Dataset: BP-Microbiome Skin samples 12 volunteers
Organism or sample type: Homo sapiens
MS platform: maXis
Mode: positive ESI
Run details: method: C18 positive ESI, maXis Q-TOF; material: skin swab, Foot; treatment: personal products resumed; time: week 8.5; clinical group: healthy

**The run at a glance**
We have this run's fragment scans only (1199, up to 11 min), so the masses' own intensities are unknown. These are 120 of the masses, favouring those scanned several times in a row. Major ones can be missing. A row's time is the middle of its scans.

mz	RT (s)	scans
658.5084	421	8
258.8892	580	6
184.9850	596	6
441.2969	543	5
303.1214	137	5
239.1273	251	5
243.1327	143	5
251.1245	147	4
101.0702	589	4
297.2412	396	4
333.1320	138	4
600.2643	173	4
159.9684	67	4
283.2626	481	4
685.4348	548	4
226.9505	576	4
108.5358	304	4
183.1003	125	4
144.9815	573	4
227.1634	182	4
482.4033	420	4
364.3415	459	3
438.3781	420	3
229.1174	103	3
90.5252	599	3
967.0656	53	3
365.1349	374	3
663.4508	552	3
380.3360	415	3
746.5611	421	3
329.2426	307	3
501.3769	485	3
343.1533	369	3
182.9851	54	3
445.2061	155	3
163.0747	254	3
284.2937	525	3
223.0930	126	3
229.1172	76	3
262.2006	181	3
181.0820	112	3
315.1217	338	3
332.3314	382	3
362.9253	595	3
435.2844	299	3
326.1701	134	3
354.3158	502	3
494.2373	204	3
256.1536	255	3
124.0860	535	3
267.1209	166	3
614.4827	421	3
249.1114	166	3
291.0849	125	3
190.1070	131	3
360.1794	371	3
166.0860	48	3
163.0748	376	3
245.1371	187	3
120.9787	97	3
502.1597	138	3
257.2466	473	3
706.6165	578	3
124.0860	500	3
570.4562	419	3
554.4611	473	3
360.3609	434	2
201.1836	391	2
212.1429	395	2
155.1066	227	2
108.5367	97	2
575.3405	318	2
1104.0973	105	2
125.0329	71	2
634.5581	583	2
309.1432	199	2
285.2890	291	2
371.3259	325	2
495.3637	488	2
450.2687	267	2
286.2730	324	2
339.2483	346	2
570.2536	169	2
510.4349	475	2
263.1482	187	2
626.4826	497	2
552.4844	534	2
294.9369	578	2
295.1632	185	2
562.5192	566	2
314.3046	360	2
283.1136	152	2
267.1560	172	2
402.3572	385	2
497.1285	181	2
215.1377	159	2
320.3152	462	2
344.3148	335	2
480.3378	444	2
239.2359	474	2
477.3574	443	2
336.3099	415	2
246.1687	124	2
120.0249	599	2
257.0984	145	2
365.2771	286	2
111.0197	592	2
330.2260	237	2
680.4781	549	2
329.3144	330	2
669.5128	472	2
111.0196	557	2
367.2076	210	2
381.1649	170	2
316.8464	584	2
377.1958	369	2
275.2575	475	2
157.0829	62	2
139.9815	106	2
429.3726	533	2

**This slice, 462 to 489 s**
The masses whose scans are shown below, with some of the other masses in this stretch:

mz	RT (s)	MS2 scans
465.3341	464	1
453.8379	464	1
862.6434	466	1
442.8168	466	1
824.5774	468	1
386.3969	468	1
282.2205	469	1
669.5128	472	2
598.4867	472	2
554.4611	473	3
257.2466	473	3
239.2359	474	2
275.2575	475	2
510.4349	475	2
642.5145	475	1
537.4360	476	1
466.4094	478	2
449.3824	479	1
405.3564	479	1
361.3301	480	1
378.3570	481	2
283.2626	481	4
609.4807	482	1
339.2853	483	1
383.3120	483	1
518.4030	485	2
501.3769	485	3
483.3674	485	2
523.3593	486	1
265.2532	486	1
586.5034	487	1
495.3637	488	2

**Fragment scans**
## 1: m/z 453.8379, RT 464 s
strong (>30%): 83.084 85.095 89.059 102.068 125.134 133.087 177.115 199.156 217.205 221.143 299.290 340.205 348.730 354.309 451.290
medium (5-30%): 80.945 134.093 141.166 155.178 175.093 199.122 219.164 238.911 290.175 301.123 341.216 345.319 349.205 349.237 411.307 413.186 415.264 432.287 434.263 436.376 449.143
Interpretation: Fragments with one fitting formula: 155.178 C11H23+, 89.059 C4H9O2+, 83.084 C6H11+. Possible markers: 89.059 (polyethylene glycol unit). No formula scored well. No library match.

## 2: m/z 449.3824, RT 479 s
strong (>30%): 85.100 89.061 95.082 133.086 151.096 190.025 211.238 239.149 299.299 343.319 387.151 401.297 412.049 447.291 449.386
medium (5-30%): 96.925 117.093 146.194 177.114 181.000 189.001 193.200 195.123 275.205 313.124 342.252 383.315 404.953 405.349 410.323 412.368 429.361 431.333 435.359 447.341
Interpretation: Likely formula C25H52O6 ([M+H]+, ion C25H53O6+). Much of the strong signal is not assigned to this ion.

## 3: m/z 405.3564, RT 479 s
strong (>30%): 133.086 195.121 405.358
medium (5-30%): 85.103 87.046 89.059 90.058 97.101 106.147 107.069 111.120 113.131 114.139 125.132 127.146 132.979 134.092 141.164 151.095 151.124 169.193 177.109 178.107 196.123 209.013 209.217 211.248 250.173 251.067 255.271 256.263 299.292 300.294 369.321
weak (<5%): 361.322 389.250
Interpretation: [M+H]+ of C23H48O5; a weak lead is 2-[2-[2-(2-pentadecoxyethoxy)ethoxy]ethoxy]ethanol, CCCCCCCCCCCCCCCOCCOCCOCCOCCO or something close to it. Confidence 0.60. Likely class: Organooxygen compounds.
Assigned peaks:
- m/z 97.101 C7H13+
- m/z 113.131 C8H17+
- m/z 125.132 C9H17+
- m/z 141.164 C10H21+
- m/z 169.193 C12H25+
- m/z 195.121 C8H19O5+
- m/z 299.292 C19H39O2+
- m/z 405.358 C23H49O5+ (precursor)

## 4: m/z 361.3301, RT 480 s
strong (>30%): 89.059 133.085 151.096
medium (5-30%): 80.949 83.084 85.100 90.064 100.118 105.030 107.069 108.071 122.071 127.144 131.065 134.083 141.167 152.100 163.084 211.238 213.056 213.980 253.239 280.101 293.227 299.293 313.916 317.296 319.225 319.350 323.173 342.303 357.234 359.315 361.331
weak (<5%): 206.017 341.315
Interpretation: Likely formula C21H44O4 ([M+H]+, ion C21H45O4+). This scan alone may not settle the call. Confidence 0.79.
Assigned peaks:
- m/z 83.084 C6H11+
- m/z 85.100 C6H13+
- m/z 107.069 C4H11O3+
- m/z 151.096 C6H15O4+
- m/z 299.293 C19H39O2+ (loss of C2H6O2)
- m/z 361.331 C21H45O4+ (precursor)
Chance of each structure for C21H44O4 [M+H]+:
- 2-[2-(2-pentadecoxyethoxy)ethoxy]ethanol, CCCCCCCCCCCCCCCOCCOCCOCCO: 0.32
- 1-[2-[2-(2-heptoxyethoxy)ethoxy]ethoxy]octane, CCCCCCCCOCCOCCOCCOCCCCCCC: 0.03
- not listed: 0.65

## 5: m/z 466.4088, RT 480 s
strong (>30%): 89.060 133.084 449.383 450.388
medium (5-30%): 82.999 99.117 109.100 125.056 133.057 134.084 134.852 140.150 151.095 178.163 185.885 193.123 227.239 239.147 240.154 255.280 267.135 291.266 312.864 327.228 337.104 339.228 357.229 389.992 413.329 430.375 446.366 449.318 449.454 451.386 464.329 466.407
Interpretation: Comes out with scan 2, and together they fit one molecule, C25H52O6, as [M+H]+ there and [M+NH4]+ here. [M+NH4]+ of C25H52O6; a weak lead is CCCCCCCCCCCCCCCOCCOCCOCCOCCOCCO or something close to it. This scan alone may not settle the call. Confidence 0.53.
Assigned peaks:
- m/z 99.117 C7H15+
- m/z 109.100 C8H13+
- m/z 193.123 C12H17O2+
- m/z 239.147 C10H23O6+
- m/z 449.383 C25H53O6+ (loss of NH3)
- m/z 466.407 C25H56NO6+ (precursor)

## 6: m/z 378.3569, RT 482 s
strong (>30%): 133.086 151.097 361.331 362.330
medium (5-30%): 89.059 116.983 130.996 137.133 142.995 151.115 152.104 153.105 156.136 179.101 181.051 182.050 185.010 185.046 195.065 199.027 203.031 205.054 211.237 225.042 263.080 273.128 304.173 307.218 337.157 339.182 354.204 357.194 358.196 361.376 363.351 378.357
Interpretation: Appears at about the same time as scan 4, and the two masses fit one molecule, C21H44O4, as [M+H]+ there and [M+NH4]+ here. That would make the ion C21H48NO4+.

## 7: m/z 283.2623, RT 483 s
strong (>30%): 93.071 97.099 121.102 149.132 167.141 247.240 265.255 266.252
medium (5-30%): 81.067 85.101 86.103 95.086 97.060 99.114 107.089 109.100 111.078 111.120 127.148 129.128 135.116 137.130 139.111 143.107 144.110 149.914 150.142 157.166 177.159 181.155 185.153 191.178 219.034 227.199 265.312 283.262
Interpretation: Ion formula C18H35O2+; adduct and structure open. Much of the strong signal is not assigned to this ion.

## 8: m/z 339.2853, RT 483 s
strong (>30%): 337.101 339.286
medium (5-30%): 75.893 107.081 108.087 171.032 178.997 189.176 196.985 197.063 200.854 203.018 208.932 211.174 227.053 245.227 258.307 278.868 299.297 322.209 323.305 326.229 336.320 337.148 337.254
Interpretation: Best ion formula, uncertain: C19H40NaO3+. Another ion of the same compound would help confirm this. Much of the strong signal is not assigned to this ion.

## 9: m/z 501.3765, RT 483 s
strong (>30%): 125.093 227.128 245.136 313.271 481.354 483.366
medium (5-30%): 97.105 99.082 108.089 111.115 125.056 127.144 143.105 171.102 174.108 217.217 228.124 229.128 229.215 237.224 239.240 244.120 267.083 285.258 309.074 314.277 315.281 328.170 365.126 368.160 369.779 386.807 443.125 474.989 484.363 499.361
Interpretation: Best ion formula, uncertain: C28H53O7+. Another ion of the same compound would help confirm this.

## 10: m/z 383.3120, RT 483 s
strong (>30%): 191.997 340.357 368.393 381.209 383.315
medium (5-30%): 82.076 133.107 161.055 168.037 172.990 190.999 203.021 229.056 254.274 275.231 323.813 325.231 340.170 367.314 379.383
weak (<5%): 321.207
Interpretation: Comes out with scan 4, and the two masses fit one molecule, C21H44O4, as [M+H]+ there and [M+Na]+ here. That would make the ion C21H44NaO4+.

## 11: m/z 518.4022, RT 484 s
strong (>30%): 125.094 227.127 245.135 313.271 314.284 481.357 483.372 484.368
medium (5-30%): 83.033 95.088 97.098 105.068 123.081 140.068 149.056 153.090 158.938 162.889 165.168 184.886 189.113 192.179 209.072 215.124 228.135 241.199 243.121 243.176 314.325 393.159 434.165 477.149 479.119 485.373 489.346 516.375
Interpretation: Best ion formula, uncertain: C28H56NO7+. This scan alone may not settle the call. Much of the strong signal is not assigned to this ion.

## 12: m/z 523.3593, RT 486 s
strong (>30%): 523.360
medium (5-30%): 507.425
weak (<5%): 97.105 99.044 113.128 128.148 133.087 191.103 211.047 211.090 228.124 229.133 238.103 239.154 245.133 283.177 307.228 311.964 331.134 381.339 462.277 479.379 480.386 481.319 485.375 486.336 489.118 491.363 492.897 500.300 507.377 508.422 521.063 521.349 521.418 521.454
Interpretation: Ion formula C28H52NaO7+; adduct and structure open. Another ion of the same compound would help confirm this.

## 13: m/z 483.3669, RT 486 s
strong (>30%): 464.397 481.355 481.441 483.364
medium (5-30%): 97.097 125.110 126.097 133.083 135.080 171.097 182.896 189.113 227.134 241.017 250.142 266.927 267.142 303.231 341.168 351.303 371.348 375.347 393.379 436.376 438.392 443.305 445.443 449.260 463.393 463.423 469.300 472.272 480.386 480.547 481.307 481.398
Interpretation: Best ion formula, uncertain: C28H51O6+. May be an in-source fragment. Much of the strong signal is not assigned to this ion.

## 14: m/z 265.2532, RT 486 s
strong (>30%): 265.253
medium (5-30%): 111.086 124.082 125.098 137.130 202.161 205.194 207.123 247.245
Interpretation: Best ion formula, uncertain: C18H33O+.

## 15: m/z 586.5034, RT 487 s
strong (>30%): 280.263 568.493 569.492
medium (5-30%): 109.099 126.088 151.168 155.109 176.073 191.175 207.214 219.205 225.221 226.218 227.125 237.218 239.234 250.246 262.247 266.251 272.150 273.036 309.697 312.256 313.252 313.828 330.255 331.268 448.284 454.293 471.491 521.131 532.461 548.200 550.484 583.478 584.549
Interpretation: Best ion formula, uncertain: C34H68NO6+. Much of the strong signal is not assigned to this ion.

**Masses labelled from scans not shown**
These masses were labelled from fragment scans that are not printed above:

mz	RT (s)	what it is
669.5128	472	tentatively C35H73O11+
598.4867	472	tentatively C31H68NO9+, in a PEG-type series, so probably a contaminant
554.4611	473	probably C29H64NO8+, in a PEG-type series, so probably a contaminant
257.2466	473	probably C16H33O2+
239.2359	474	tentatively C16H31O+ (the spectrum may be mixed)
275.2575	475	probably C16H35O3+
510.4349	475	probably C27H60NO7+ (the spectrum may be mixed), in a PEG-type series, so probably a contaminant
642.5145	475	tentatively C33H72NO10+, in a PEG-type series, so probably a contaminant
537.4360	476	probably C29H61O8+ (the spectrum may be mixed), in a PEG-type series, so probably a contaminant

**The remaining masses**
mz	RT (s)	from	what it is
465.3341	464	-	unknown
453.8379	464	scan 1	unknown
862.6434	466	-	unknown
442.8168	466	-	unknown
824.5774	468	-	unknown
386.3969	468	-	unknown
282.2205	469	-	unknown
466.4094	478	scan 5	tentatively CCCCCCCCCCCCCCCOCCOCCOCCOCCOCCO or an isomer, C25H52O6 [M+NH4]+, usually a lab contaminant
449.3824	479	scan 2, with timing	probably [M+H]+ of the molecule that gives 466.4094 (tentatively CCCCCCCCCCCCCCCOCCOCCOCCOCCOCCO or an isomer), usually a lab contaminant
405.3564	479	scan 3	tentatively 2-[2-[2-(2-pentadecoxyethoxy)ethoxy]ethoxy]ethanol or an isomer, C23H48O5 [M+H]+, usually a lab contaminant
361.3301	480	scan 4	probably C21H44O4 [M+H]+, in a PEG-type series, so probably a contaminant
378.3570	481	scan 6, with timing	probably [M+NH4]+ of the molecule that gives 361.3301 (C21H44O4), in a PEG-type series, so probably a contaminant
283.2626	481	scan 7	probably C18H35O2+ (the spectrum may be mixed)
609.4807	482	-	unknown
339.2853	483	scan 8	tentatively C19H40NaO3+ (the spectrum may be mixed)
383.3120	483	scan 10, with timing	probably [M+Na]+ of the molecule that gives 361.3301 (C21H44O4), in a PEG-type series, so probably a contaminant
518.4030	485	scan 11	tentatively C28H56NO7+ (the spectrum may be mixed)
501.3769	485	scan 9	tentatively C28H53O7+
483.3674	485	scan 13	tentatively C28H51O6+ (the spectrum may be mixed)
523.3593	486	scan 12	probably C28H52NaO7+
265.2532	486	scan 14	tentatively C18H33O+
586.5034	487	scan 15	tentatively C34H68NO6+ (the spectrum may be mixed)
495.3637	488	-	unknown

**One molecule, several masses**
- At 478 s, 2 masses probably come from one molecule, tentatively CCCCCCCCCCCCCCCOCCOCCOCCOCCOCCO or an isomer (C25H52O6), usually a lab contaminant: 466.4094 [M+NH4]+ and 449.3824 [M+H]+.
- At 480 s, 3 masses probably come from one molecule, C21H44O4, in a PEG-type series, so probably a contaminant: 361.3301 [M+H]+, 383.3120 [M+Na]+ and 378.3570 [M+NH4]+.